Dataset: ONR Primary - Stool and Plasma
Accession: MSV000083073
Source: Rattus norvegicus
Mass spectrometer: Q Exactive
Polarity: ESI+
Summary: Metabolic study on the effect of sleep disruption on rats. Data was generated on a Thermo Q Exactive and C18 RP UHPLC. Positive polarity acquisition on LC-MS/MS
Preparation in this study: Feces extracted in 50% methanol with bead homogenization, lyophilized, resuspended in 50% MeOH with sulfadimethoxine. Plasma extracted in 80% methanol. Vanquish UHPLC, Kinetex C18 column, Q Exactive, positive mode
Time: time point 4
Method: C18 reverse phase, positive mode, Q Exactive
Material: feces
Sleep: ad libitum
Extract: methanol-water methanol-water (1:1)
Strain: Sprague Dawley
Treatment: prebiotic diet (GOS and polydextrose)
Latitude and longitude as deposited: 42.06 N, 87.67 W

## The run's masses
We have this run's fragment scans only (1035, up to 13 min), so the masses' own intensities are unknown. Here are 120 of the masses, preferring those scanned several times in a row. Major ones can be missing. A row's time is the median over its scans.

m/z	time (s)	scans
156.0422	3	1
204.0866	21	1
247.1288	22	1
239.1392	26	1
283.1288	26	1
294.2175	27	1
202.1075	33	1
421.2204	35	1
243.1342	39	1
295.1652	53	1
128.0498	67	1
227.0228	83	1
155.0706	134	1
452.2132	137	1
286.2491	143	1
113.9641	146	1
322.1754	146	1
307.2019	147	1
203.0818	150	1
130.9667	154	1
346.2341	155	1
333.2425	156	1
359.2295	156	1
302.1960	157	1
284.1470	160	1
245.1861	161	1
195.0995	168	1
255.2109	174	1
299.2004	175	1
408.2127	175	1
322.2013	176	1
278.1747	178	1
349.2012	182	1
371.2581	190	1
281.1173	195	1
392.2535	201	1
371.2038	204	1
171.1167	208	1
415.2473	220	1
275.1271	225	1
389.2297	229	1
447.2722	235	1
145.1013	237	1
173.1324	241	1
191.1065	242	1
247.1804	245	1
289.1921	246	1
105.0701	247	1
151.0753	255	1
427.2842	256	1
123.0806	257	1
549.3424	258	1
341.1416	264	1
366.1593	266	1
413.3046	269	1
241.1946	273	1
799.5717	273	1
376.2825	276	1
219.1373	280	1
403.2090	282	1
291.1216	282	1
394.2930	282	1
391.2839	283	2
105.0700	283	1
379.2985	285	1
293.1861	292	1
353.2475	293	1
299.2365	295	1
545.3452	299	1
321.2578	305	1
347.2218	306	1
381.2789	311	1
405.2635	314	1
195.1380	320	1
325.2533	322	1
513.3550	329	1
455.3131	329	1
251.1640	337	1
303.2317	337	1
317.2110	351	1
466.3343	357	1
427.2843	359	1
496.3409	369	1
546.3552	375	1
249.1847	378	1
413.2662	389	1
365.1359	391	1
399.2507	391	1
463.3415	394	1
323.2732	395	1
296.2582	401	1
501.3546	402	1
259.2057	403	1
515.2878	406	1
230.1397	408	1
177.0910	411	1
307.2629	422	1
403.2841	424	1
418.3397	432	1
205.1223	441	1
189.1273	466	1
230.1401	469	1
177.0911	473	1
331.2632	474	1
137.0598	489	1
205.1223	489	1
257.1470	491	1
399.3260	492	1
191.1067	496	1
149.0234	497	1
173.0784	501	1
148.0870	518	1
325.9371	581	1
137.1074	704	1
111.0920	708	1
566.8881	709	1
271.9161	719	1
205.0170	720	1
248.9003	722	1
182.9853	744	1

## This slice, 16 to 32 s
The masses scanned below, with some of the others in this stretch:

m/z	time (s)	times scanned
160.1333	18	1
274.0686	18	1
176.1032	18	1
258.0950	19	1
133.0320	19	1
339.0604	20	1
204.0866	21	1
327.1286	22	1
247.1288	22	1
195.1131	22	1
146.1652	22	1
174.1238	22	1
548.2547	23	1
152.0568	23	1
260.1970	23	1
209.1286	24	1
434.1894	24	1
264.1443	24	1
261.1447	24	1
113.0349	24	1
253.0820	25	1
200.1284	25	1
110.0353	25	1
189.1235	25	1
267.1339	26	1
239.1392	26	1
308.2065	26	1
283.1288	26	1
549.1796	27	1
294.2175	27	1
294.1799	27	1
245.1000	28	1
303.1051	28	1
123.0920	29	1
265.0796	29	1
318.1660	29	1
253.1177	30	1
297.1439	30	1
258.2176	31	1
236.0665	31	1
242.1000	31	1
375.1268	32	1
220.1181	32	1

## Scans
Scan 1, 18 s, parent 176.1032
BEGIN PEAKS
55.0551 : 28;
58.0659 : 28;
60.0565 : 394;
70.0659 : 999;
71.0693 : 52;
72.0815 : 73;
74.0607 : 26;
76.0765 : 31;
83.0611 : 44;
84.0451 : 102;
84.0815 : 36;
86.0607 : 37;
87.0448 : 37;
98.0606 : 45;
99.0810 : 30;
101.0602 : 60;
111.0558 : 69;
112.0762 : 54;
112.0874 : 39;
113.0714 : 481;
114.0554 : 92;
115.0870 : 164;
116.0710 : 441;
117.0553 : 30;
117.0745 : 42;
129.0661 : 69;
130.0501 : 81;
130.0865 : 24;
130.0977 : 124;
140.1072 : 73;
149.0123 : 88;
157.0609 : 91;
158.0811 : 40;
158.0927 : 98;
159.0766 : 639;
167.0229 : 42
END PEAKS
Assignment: Tentative: Citrulline (C6H13N3O3, [M+H]+), NC(=O)NCCCC(N)C(=O)O, or a close isomer. Belongs to Carboxylic acids and derivatives.
Peak formulas, by exact mass: 70.0659 = C4H8N+ | 86.0607 = C4H8NO+ | 113.0714 = C5H9N2O+ | 114.0554 = C5H8NO2+ | 115.0870 = C5H11N2O+ | 116.0710 = C5H10NO2+ | 130.0977 = C5H12N3O+ | 159.0766 = C6H11N2O3+

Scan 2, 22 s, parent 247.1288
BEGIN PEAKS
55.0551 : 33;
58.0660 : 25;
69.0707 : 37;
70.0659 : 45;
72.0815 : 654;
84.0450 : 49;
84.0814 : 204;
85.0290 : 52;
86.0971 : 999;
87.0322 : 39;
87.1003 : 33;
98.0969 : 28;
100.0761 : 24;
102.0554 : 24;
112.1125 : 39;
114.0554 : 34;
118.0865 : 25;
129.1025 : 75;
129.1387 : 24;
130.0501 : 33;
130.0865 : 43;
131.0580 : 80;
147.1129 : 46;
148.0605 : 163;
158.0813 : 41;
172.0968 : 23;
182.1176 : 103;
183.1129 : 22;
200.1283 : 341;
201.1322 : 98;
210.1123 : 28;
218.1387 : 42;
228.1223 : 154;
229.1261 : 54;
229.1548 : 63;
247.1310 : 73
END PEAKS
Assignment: Tentatively aspartylleucine, CC(C)CC(NC(=O)C(N)CC(=O)O)C(=O)O or a related isomer (C10H18N2O5, [M+H]+). Estimated probability 0.58. Class: Carboxylic acids and derivatives.
Peak formulas, by exact mass: 70.0659 = C4H8N+ | 72.0815 = C4H10N+ | 84.0450 = C4H6NO+ | 84.0814 = C5H10N+ | 85.0290 = C4H5O2+ | 86.0971 = C5H12N+ | 129.1025 = C6H13N2O+ | 130.0865 = C6H12NO2+ | 147.1129 = C6H15N2O2+ | 148.0605 = C5H10NO4+ | 158.0813 = C7H12NO3+ | 247.1310 = C10H19N2O5+ (precursor)

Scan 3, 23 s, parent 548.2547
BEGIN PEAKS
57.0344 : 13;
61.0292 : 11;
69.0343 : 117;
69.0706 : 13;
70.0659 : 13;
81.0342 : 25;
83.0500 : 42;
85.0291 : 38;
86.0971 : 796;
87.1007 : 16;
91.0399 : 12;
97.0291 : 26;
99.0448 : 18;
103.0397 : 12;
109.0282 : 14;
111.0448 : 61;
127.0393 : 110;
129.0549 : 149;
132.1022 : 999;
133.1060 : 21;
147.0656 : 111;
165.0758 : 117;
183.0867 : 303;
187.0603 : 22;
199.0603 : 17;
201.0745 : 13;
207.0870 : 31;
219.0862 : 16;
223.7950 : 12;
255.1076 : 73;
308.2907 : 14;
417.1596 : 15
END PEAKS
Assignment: Ranked ion formulas (unconfirmed): C21H42NO15+, score 0.62. If C21H42NO15+: fragment formulas: 255.1076 C9H19O8+, 183.0867 C6H15O6+, 165.0758 C6H13O5+, 147.0656 C6H11O4+, 129.0549 C6H9O3+, 127.0393 C6H7O3+, 111.0448 C6H7O2+, 83.0500 C5H7O+, 69.0343 C4H5O+. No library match.

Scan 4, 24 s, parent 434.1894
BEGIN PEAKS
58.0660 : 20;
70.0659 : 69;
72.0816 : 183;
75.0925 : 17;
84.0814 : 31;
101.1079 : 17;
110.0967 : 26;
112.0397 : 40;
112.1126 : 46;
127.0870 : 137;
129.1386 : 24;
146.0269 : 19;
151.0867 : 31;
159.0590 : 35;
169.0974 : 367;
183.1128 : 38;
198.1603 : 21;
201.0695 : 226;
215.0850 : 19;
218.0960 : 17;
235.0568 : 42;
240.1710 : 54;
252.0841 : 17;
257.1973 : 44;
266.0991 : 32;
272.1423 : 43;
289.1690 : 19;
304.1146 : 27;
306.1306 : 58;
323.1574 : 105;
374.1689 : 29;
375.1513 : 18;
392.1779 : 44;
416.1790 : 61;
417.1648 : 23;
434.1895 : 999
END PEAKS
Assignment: Ion C17H32N5O4S2+, likely [M+H]+ of C17H31N5O4S2; structure open. Estimated probability 0.87. Class: Carboxylic acids and derivatives.
Peak formulas, by exact mass: 58.0660 = C3H8N+ | 70.0659 = C4H8N+ | 72.0816 = C4H10N+ | 75.0925 = C3H11N2+ | 84.0814 = C5H10N+ | 101.1079 = C5H13N2+ | 110.0967 = C7H12N+ | 112.0397 = C5H6NO2+ | 112.1126 = C7H14N+ | 127.0870 = C6H11N2O+ | 129.1386 = C7H17N2+ | 146.0269 = C5H8NO2S+ | 151.0867 = C8H11N2O+ | 159.0590 = C6H11N2OS+ | 169.0974 = C8H13N2O2+ | 183.1128 = C9H15N2O2+ | 198.1603 = C10H20N3O+ | 215.0850 = C9H15N2O2S+ | 235.0568 = C8H15N2O2S2+ | 240.1710 = C12H22N3O2+ | 257.1973 = C12H25N4O2+ | 266.0991 = C9H20N3O2S2+ | 272.1423 = C12H22N3O2S+ | 289.1690 = C12H25N4O2S+ | 304.1146 = C12H22N3O2S2+ | 306.1306 = C12H24N3O2S2+ | 323.1574 = C12H27N4O2S2+ | 374.1689 = C15H28N5O2S2+ | 375.1513 = C15H27N4O3S2+ | 392.1779 = C15H30N5O3S2+ | 416.1790 = C17H30N5O3S2+ | 417.1648 = C17H29N4O4S2+ | 434.1895 = C17H32N5O4S2+ (precursor)

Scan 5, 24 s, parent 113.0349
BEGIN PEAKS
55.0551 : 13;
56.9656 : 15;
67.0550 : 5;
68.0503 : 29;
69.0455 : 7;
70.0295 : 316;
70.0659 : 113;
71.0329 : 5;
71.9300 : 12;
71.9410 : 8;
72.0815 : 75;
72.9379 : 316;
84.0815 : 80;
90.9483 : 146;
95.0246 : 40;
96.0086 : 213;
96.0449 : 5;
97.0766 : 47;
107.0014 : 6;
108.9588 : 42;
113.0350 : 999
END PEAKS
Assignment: Likely Uracil, O=c1cc[nH]c(=O)[nH]1 (C4H4N2O2, [M+H]+).

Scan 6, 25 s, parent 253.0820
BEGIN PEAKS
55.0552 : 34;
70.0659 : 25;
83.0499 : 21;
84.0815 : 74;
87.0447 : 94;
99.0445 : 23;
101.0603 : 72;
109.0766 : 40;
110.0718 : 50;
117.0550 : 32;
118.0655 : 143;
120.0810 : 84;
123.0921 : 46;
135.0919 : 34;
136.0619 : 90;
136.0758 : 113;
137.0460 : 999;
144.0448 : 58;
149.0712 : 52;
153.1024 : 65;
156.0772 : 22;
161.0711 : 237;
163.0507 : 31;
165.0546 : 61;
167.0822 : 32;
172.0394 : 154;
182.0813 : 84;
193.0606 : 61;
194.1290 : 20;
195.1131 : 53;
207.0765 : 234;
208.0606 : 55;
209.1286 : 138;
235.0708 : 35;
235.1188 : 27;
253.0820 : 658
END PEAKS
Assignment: Ion formula C11H13N2O5+; adduct and structure open. A better scan would help confirm this.

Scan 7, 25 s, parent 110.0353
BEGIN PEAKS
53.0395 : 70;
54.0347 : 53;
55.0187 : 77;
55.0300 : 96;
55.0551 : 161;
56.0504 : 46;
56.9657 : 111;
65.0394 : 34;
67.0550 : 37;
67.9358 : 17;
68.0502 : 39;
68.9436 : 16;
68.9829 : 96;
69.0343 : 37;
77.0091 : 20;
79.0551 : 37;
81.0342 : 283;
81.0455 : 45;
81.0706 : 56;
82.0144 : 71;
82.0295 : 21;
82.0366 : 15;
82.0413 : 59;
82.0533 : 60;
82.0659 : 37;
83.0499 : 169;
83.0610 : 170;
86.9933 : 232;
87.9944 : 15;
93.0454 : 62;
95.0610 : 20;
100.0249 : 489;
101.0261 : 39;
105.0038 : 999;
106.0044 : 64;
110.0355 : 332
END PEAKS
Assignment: Best ion formula, uncertain: C4H4N3O+. May be an in-source fragment. Much of the strong signal is not assigned to this ion.

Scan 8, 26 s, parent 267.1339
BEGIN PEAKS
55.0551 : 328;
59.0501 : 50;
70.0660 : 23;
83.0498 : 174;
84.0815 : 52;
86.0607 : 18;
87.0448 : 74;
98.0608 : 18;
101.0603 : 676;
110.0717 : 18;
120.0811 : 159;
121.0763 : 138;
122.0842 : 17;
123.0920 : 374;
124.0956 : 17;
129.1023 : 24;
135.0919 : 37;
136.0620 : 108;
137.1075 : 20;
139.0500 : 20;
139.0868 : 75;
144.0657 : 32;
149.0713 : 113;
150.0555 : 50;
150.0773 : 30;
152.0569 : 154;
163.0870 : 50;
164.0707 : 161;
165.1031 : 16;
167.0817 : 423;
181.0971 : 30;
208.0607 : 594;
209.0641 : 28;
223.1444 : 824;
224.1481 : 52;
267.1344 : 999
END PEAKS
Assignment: Best ion formula, uncertain: C13H19N2O4+. A better scan would help confirm this. Estimated probability 0.81.
Peak formulas, by exact mass: 55.0551 = C4H7+ | 59.0501 = C3H7O+ | 83.0498 = C5H7O+ | 84.0815 = C5H10N+ | 87.0448 = C4H7O2+ | 101.0603 = C5H9O2+ | 120.0811 = C8H10N+ | 121.0763 = C7H9N2+ | 123.0920 = C7H11N2+ | 135.0919 = C8H11N2+ | 139.0868 = C7H11N2O+ | 149.0713 = C8H9N2O+ | 150.0555 = C8H8NO2+ | 163.0870 = C9H11N2O+ | 164.0707 = C9H10NO2+ | 167.0817 = C8H11N2O2+ | 208.0607 = C10H10NO4+ | 223.1444 = C12H19N2O2+ | 267.1344 = C13H19N2O4+ (precursor)

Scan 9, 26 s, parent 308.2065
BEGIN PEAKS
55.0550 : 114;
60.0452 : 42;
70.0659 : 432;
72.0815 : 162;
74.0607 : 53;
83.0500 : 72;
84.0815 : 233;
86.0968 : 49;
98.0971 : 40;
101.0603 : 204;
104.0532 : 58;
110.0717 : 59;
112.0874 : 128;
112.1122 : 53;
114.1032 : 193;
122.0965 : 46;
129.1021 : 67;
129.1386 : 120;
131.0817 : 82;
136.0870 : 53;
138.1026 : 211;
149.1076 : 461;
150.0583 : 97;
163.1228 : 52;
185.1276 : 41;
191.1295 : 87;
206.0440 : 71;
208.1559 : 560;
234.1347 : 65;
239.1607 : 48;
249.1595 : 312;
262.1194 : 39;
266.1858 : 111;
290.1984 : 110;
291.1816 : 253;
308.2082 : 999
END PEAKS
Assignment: Mass differences fit NH3 to 291.1816. By mass alone: 163.1228 C10H15N2+, 149.1076 C9H13N2+, 138.1026 C7H12N3+, 136.0870 C7H10N3+, 131.0817 C5H11N2O2+, 129.1386 C7H17N2+, 112.1122 C7H14N+, 112.0874 C5H10N3+, 110.0717 C5H8N3+, 101.0603 C5H9O2+, 98.0971 C6H12N+, 86.0968 C5H12N+, 84.0815 C5H10N+, 83.0500 C5H7O+, 74.0607 C3H8NO+, 72.0815 C4H10N+, 70.0659 C4H8N+, 60.0452 C2H6NO+, 55.0550 C4H7+. Formula: undetermined. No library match.

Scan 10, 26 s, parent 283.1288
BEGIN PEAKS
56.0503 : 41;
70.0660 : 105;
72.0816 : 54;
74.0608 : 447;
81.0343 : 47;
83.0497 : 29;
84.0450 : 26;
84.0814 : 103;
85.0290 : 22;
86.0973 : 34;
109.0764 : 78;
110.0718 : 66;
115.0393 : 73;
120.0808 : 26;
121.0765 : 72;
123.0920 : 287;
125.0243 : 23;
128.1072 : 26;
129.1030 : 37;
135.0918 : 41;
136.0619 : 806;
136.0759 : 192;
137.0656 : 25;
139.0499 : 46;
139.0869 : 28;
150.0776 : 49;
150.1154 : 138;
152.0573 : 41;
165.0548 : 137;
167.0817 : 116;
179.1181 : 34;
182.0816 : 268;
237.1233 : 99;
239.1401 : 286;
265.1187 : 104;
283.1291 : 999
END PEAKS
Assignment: Ion formula C13H19N2O5+; adduct and structure open. Estimated probability 0.99. Class: Carboxylic acids and derivatives.
Peak formulas, by exact mass: 56.0503 = C3H6N+ | 70.0660 = C4H8N+ | 72.0816 = C4H10N+ | 74.0608 = C3H8NO+ | 81.0343 = C5H5O+ | 84.0814 = C5H10N+ | 86.0973 = C5H12N+ | 109.0764 = C6H9N2+ | 115.0393 = C5H7O3+ | 121.0765 = C7H9N2+ | 123.0920 = C7H11N2+ | 129.1030 = C6H13N2O+ | 135.0918 = C8H11N2+ | 136.0759 = C8H10NO+ | 139.0499 = C6H7N2O2+ | 150.1154 = C9H14N2+• | 165.0548 = C9H9O3+ | 167.0817 = C8H11N2O2+ | 179.1181 = C10H15N2O+ | 182.0816 = C9H12NO3+ | 237.1233 = C12H17N2O3+ | 239.1401 = C12H19N2O3+ | 265.1187 = C13H17N2O4+ | 283.1291 = C13H19N2O5+ (precursor)

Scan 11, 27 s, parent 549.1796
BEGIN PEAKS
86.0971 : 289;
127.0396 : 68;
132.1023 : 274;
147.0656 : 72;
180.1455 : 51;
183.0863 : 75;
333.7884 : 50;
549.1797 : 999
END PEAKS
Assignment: By mass alone: 132.1023 C6H14NO2+, 127.0396 C6H7O3+, 86.0971 C5H12N+. Formula: undetermined. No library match.

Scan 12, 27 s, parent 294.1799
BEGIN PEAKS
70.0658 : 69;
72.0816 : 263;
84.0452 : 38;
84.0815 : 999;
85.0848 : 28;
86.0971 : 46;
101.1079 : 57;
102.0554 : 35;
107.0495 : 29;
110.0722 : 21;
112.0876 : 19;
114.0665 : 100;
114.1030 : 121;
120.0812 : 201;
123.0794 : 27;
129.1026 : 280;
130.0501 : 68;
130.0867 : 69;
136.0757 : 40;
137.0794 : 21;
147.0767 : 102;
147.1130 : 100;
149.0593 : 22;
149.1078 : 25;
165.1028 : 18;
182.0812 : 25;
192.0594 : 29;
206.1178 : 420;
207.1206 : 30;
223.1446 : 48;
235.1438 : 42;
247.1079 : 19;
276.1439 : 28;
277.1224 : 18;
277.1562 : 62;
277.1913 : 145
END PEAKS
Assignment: Tentatively Lysylphenylalanine, NCCCCC(N)C(=O)NC(Cc1ccccc1)C(=O)O or a related isomer (C15H23N3O3, [M+H]+). Estimated probability 0.60. Class: Carboxylic acids and derivatives.
Peak formulas, by exact mass: 70.0658 = C4H8N+ | 72.0816 = C4H10N+ | 84.0815 = C5H10N+ | 86.0971 = C5H12N+ | 101.1079 = C5H13N2+ | 114.0665 = C4H8N3O+ | 114.1030 = C5H12N3+ | 120.0812 = C8H10N+ | 129.1026 = C6H13N2O+ | 130.0501 = C5H8NO3+ | 130.0867 = C6H12NO2+ | 136.0757 = C8H10NO+ | 147.0767 = C5H11N2O3+ | 147.1130 = C6H15N2O2+ | 206.1178 = C12H16NO2+ | 223.1446 = C12H19N2O2+ | 235.1438 = C13H19N2O2+ | 277.1562 = C15H21N2O3+

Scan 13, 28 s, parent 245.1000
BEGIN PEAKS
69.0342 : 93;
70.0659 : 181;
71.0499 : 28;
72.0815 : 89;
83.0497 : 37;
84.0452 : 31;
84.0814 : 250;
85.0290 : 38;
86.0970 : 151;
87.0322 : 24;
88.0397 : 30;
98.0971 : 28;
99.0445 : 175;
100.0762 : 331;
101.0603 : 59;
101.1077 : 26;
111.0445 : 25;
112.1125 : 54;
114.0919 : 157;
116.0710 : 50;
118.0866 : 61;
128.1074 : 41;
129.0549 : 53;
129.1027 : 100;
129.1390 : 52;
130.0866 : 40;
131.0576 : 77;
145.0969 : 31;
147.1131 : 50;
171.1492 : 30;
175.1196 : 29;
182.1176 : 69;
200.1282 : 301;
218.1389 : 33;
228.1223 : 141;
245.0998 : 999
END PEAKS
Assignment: By mass alone: 129.1027 C6H13N2O+, 116.0710 C5H10NO2+, 114.0919 C6H12NO+, 101.0603 C5H9O2+, 100.0762 C5H10NO+, 98.0971 C6H12N+, 88.0397 C3H6NO2+, 86.0970 C5H12N+, 84.0814 C5H10N+, 84.0452 C4H6NO+, 83.0497 C5H7O+, 72.0815 C4H10N+, 71.0499 C4H7O+, 70.0659 C4H8N+, 69.0342 C4H5O+. Formula: undetermined. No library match.

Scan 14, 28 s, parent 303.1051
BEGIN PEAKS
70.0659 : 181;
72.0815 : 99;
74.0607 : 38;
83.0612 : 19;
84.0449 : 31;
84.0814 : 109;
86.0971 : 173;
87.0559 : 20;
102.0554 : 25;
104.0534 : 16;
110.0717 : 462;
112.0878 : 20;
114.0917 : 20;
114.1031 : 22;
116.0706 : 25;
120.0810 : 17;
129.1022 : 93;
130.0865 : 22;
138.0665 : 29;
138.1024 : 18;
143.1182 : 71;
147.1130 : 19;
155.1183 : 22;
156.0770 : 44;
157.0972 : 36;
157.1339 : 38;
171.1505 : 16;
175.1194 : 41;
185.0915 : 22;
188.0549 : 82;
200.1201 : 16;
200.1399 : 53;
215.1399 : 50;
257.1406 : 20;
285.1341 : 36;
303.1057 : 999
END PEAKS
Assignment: By mass alone: 156.0770 C6H10N3O2+, 138.0665 C6H8N3O+, 116.0706 C5H10NO2+, 110.0717 C5H8N3+, 102.0554 C4H8NO2+, 86.0971 C5H12N+, 84.0814 C5H10N+, 84.0449 C4H6NO+, 74.0607 C3H8NO+, 72.0815 C4H10N+, 70.0659 C4H8N+. Formula: undetermined. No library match.

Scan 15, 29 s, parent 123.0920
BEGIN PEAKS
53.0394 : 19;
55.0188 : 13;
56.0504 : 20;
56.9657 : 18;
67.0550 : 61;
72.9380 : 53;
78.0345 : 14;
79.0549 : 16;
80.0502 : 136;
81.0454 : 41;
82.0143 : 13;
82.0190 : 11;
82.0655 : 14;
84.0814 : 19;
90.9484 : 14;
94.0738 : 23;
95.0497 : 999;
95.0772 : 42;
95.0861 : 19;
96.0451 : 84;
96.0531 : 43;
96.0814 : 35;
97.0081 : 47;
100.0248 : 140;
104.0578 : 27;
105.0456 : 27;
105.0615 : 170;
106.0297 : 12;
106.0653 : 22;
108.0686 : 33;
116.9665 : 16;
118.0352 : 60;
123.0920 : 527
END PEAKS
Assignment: Best ion formula, uncertain: C7H11N2+. This spectrum alone may not be enough to confirm it.

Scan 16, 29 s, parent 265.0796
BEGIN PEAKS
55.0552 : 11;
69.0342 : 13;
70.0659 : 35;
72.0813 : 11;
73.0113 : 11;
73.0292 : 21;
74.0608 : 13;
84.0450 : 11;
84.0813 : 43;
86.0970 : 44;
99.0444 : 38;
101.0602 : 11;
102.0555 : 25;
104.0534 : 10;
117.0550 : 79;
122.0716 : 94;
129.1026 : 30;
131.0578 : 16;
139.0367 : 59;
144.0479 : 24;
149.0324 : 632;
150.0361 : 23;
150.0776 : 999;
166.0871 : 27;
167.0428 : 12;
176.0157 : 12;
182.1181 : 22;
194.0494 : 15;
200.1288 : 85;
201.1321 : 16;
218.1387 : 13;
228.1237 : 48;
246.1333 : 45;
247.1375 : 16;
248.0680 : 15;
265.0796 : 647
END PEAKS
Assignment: Likely Thymidine, Cc1cn(C2CC(O)C(CO)O2)c(=O)[nH]c1=O (C10H14N2O5, [M+Na]+). Estimated probability 0.70. Class: Pyrimidine nucleosides.
Possible structures for C10H14N2O5 [M+Na]+ (probability): Thymidine, Cc1cn(C2CC(O)C(CO)O2)c(=O)[nH]c1=O 0.70 | CC=C1C(=O)NC(=O)N1C1CC(O)C(CO)O1 0.04 | CC(=O)C1=NC(=O)N(C2CC(O)C(CO)O2)C1 0.04 | not listed 0.22
Peak formulas, by exact mass: 84.0813 = C5H10N+ | 86.0970 = C5H12N+ | 117.0550 = C5H9O3+ (*C1CC(O)C(CO)O1) | 139.0367 = C5H8NaO3+ | 149.0324 = C5H6N2NaO2+ | 265.0796 = C10H14N2NaO5+ (precursor)

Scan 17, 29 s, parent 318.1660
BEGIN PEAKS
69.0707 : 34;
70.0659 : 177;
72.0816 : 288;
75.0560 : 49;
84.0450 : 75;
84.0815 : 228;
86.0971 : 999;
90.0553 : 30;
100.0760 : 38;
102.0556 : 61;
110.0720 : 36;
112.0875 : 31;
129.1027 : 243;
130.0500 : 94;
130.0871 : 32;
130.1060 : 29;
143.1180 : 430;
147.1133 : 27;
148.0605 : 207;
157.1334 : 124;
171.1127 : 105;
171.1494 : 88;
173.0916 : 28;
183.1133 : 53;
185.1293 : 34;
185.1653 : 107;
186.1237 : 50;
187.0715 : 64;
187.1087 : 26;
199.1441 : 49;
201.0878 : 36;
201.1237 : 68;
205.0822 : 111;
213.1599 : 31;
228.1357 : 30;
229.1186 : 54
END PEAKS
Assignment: Ion C13H24N3O6+, likely [M+H]+ of C13H23N3O6; structure open. Estimated probability 0.97. Class: Polypeptides.
Peak formulas, by exact mass: 70.0659 = C4H8N+ | 72.0816 = C4H10N+ | 75.0560 = C2H7N2O+ | 84.0450 = C4H6NO+ | 84.0815 = C5H10N+ | 86.0971 = C5H12N+ | 102.0556 = C4H8NO2+ | 129.1027 = C6H13N2O+ | 130.0500 = C5H8NO3+ | 143.1180 = C7H15N2O+ | 148.0605 = C5H10NO4+ | 157.1334 = C8H17N2O+ | 171.1127 = C8H15N2O2+ | 171.1494 = C9H19N2O+ | 183.1133 = C9H15N2O2+ | 185.1653 = C10H21N2O+ | 186.1237 = C8H16N3O2+ | 187.0715 = C7H11N2O4+ | 199.1441 = C10H19N2O2+ | 201.1237 = C9H17N2O3+ | 205.0822 = C7H13N2O5+ | 229.1186 = C10H17N2O4+

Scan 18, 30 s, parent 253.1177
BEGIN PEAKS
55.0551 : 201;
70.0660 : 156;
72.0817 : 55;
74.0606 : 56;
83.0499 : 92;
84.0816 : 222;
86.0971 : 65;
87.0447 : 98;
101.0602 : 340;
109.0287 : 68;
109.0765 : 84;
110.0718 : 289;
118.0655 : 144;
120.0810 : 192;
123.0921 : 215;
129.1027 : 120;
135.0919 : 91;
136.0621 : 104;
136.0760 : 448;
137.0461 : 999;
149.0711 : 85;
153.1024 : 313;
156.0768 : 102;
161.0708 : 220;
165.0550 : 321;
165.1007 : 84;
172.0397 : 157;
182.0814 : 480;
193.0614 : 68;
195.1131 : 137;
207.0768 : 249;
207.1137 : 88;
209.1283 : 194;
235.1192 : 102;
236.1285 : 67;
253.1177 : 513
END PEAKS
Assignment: Best ion formula, uncertain: C12H17N2O4+. Estimated probability 0.69.
Possible structures for C12H16N2O4 [M+H]+ (probability): CC(N)C(=O)NC(Cc1ccc(O)cc1)C(=O)O 0.24 | H-Beta-Ala-Tyr-OH, NCCC(=O)NC(Cc1ccc(O)cc1)C(=O)O 0.04 | not listed 0.72
Peak formulas, by exact mass: 55.0551 = C4H7+ | 70.0660 = C4H8N+ | 72.0817 = C4H10N+ | 74.0606 = C3H8NO+ | 83.0499 = C5H7O+ | 84.0816 = C5H10N+ | 86.0971 = C5H12N+ | 87.0447 = C4H7O2+ | 101.0602 = C5H9O2+ | 109.0287 = C6H5O2+ | 109.0765 = C6H9N2+ | 118.0655 = C8H8N+ | 120.0810 = C8H10N+ | 123.0921 = C7H11N2+ | 129.1027 = C6H13N2O+ | 135.0919 = C8H11N2+ | 136.0760 = C8H10NO+ | 149.0711 = C8H9N2O+ | 153.1024 = C8H13N2O+ | 161.0708 = C9H9N2O+ | 165.0550 = C9H9O3+ | 172.0397 = C10H6NO2+ | 182.0814 = C9H12NO3+ | 193.0614 = C9H9N2O3+ | 195.1131 = C10H15N2O2+ | 207.0768 = C10H11N2O3+ | 207.1137 = C11H15N2O2+ | 209.1283 = C11H17N2O2+ | 253.1177 = C12H17N2O4+ (precursor)

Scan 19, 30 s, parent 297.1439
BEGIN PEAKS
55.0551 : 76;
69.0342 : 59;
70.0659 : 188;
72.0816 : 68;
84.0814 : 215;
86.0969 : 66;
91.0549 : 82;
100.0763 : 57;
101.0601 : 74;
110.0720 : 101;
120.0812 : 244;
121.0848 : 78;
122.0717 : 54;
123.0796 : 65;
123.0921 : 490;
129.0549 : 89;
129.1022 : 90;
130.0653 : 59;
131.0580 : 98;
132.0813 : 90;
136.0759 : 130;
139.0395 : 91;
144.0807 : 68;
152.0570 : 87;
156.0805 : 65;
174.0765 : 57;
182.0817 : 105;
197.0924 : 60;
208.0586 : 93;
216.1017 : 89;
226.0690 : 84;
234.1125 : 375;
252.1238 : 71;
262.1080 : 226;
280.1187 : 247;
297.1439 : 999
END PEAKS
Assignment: Ion C14H21N2O5+, likely [M+H]+ of C14H20N2O5; structure open. Estimated probability 0.78. Class: Carboxylic acids and derivatives. A better scan would help confirm this.
Possible structures for C14H20N2O5 [M+H]+ (probability): CC(=O)NC(CCCCn1cc(O)c(=O)cc1C)C(=O)O (in silico) 0.07 | CC(=O)NC(CCCCn1ccc(=O)c(O)c1C)C(=O)O (in silico) 0.03 | not listed 0.90
Peak formulas, by exact mass: 55.0551 = C4H7+ | 69.0342 = C4H5O+ | 70.0659 = C4H8N+ | 72.0816 = C4H10N+ | 84.0814 = C5H10N+ | 86.0969 = C5H12N+ | 91.0549 = C7H7+ | 100.0763 = C5H10NO+ | 101.0601 = C5H9O2+ | 120.0812 = C8H10N+ | 123.0921 = C7H11N2+ | 129.0549 = C6H9O3+ | 129.1022 = C6H13N2O+ | 130.0653 = C9H8N+ | 132.0813 = C9H10N+ | 136.0759 = C8H10NO+ | 139.0395 = C7H7O3+ | 144.0807 = C10H10N+ | 156.0805 = C11H10N+ | 174.0765 = C7H12NO4+ | 182.0817 = C9H12NO3+ | 197.0924 = C9H13N2O3+ | 216.1017 = C13H14NO2+ | 234.1125 = C13H16NO3+ | 252.1238 = C13H18NO4+ | 262.1080 = C14H16NO4+ | 280.1187 = C14H18NO5+ | 297.1439 = C14H21N2O5+ (precursor)

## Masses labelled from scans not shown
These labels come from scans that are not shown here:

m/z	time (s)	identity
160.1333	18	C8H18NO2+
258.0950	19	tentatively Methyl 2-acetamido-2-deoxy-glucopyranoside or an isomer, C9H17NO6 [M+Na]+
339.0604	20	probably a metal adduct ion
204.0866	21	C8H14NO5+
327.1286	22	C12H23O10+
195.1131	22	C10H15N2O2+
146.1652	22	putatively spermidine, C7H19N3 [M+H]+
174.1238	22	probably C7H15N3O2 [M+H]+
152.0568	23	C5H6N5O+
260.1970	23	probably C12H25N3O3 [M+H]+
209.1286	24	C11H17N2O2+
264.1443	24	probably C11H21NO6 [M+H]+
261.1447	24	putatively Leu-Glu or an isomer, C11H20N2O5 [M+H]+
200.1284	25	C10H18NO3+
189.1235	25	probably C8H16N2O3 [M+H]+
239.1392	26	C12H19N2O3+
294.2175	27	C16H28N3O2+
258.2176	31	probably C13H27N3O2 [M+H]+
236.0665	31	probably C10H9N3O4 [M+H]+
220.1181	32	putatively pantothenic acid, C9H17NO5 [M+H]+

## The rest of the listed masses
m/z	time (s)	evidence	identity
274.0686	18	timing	probably [M+K]+ of the molecule that gives 258.0950 (tentatively Methyl 2-acetamido-2-deoxy-glucopyranoside or an isomer)
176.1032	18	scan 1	tentatively Citrulline or an isomer, C6H13N3O3 [M+H]+
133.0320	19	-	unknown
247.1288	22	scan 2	tentatively aspartylleucine or an isomer, C10H18N2O5 [M+H]+
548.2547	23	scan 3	unknown
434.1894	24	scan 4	probably C17H31N5O4S2 [M+H]+
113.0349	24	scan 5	likely Uracil, C4H4N2O2 [M+H]+
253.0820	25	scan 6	probably C11H13N2O5+
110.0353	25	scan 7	tentatively C4H4N3O+ (the spectrum may be mixed)
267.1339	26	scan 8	tentatively C13H19N2O4+
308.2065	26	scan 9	unknown
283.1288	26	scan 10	C13H19N2O5+
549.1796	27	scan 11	unknown
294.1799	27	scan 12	tentatively Lysylphenylalanine or an isomer, C15H23N3O3 [M+H]+
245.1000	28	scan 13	unknown
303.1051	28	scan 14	unknown
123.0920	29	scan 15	tentatively C7H11N2+
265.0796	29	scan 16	likely Thymidine, C10H14N2O5 [M+Na]+
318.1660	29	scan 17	probably C13H23N3O6 [M+H]+
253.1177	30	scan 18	tentatively C12H17N2O4+
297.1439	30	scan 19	probably C14H20N2O5 [M+H]+
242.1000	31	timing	probably [M+Na]+ of the molecule that gives 220.1181 (putatively pantothenic acid)
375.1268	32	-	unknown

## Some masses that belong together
- At 19 s, 2 masses probably come from one molecule, tentatively Methyl 2-acetamido-2-deoxy-glucopyranoside or an isomer (C9H17NO6): 258.0950 [M+Na]+ and 274.0686 [M+K]+.
- At 32 s, 2 masses probably come from one molecule, putatively pantothenic acid (C9H17NO5): 220.1181 [M+H]+ and 242.1000 [M+Na]+.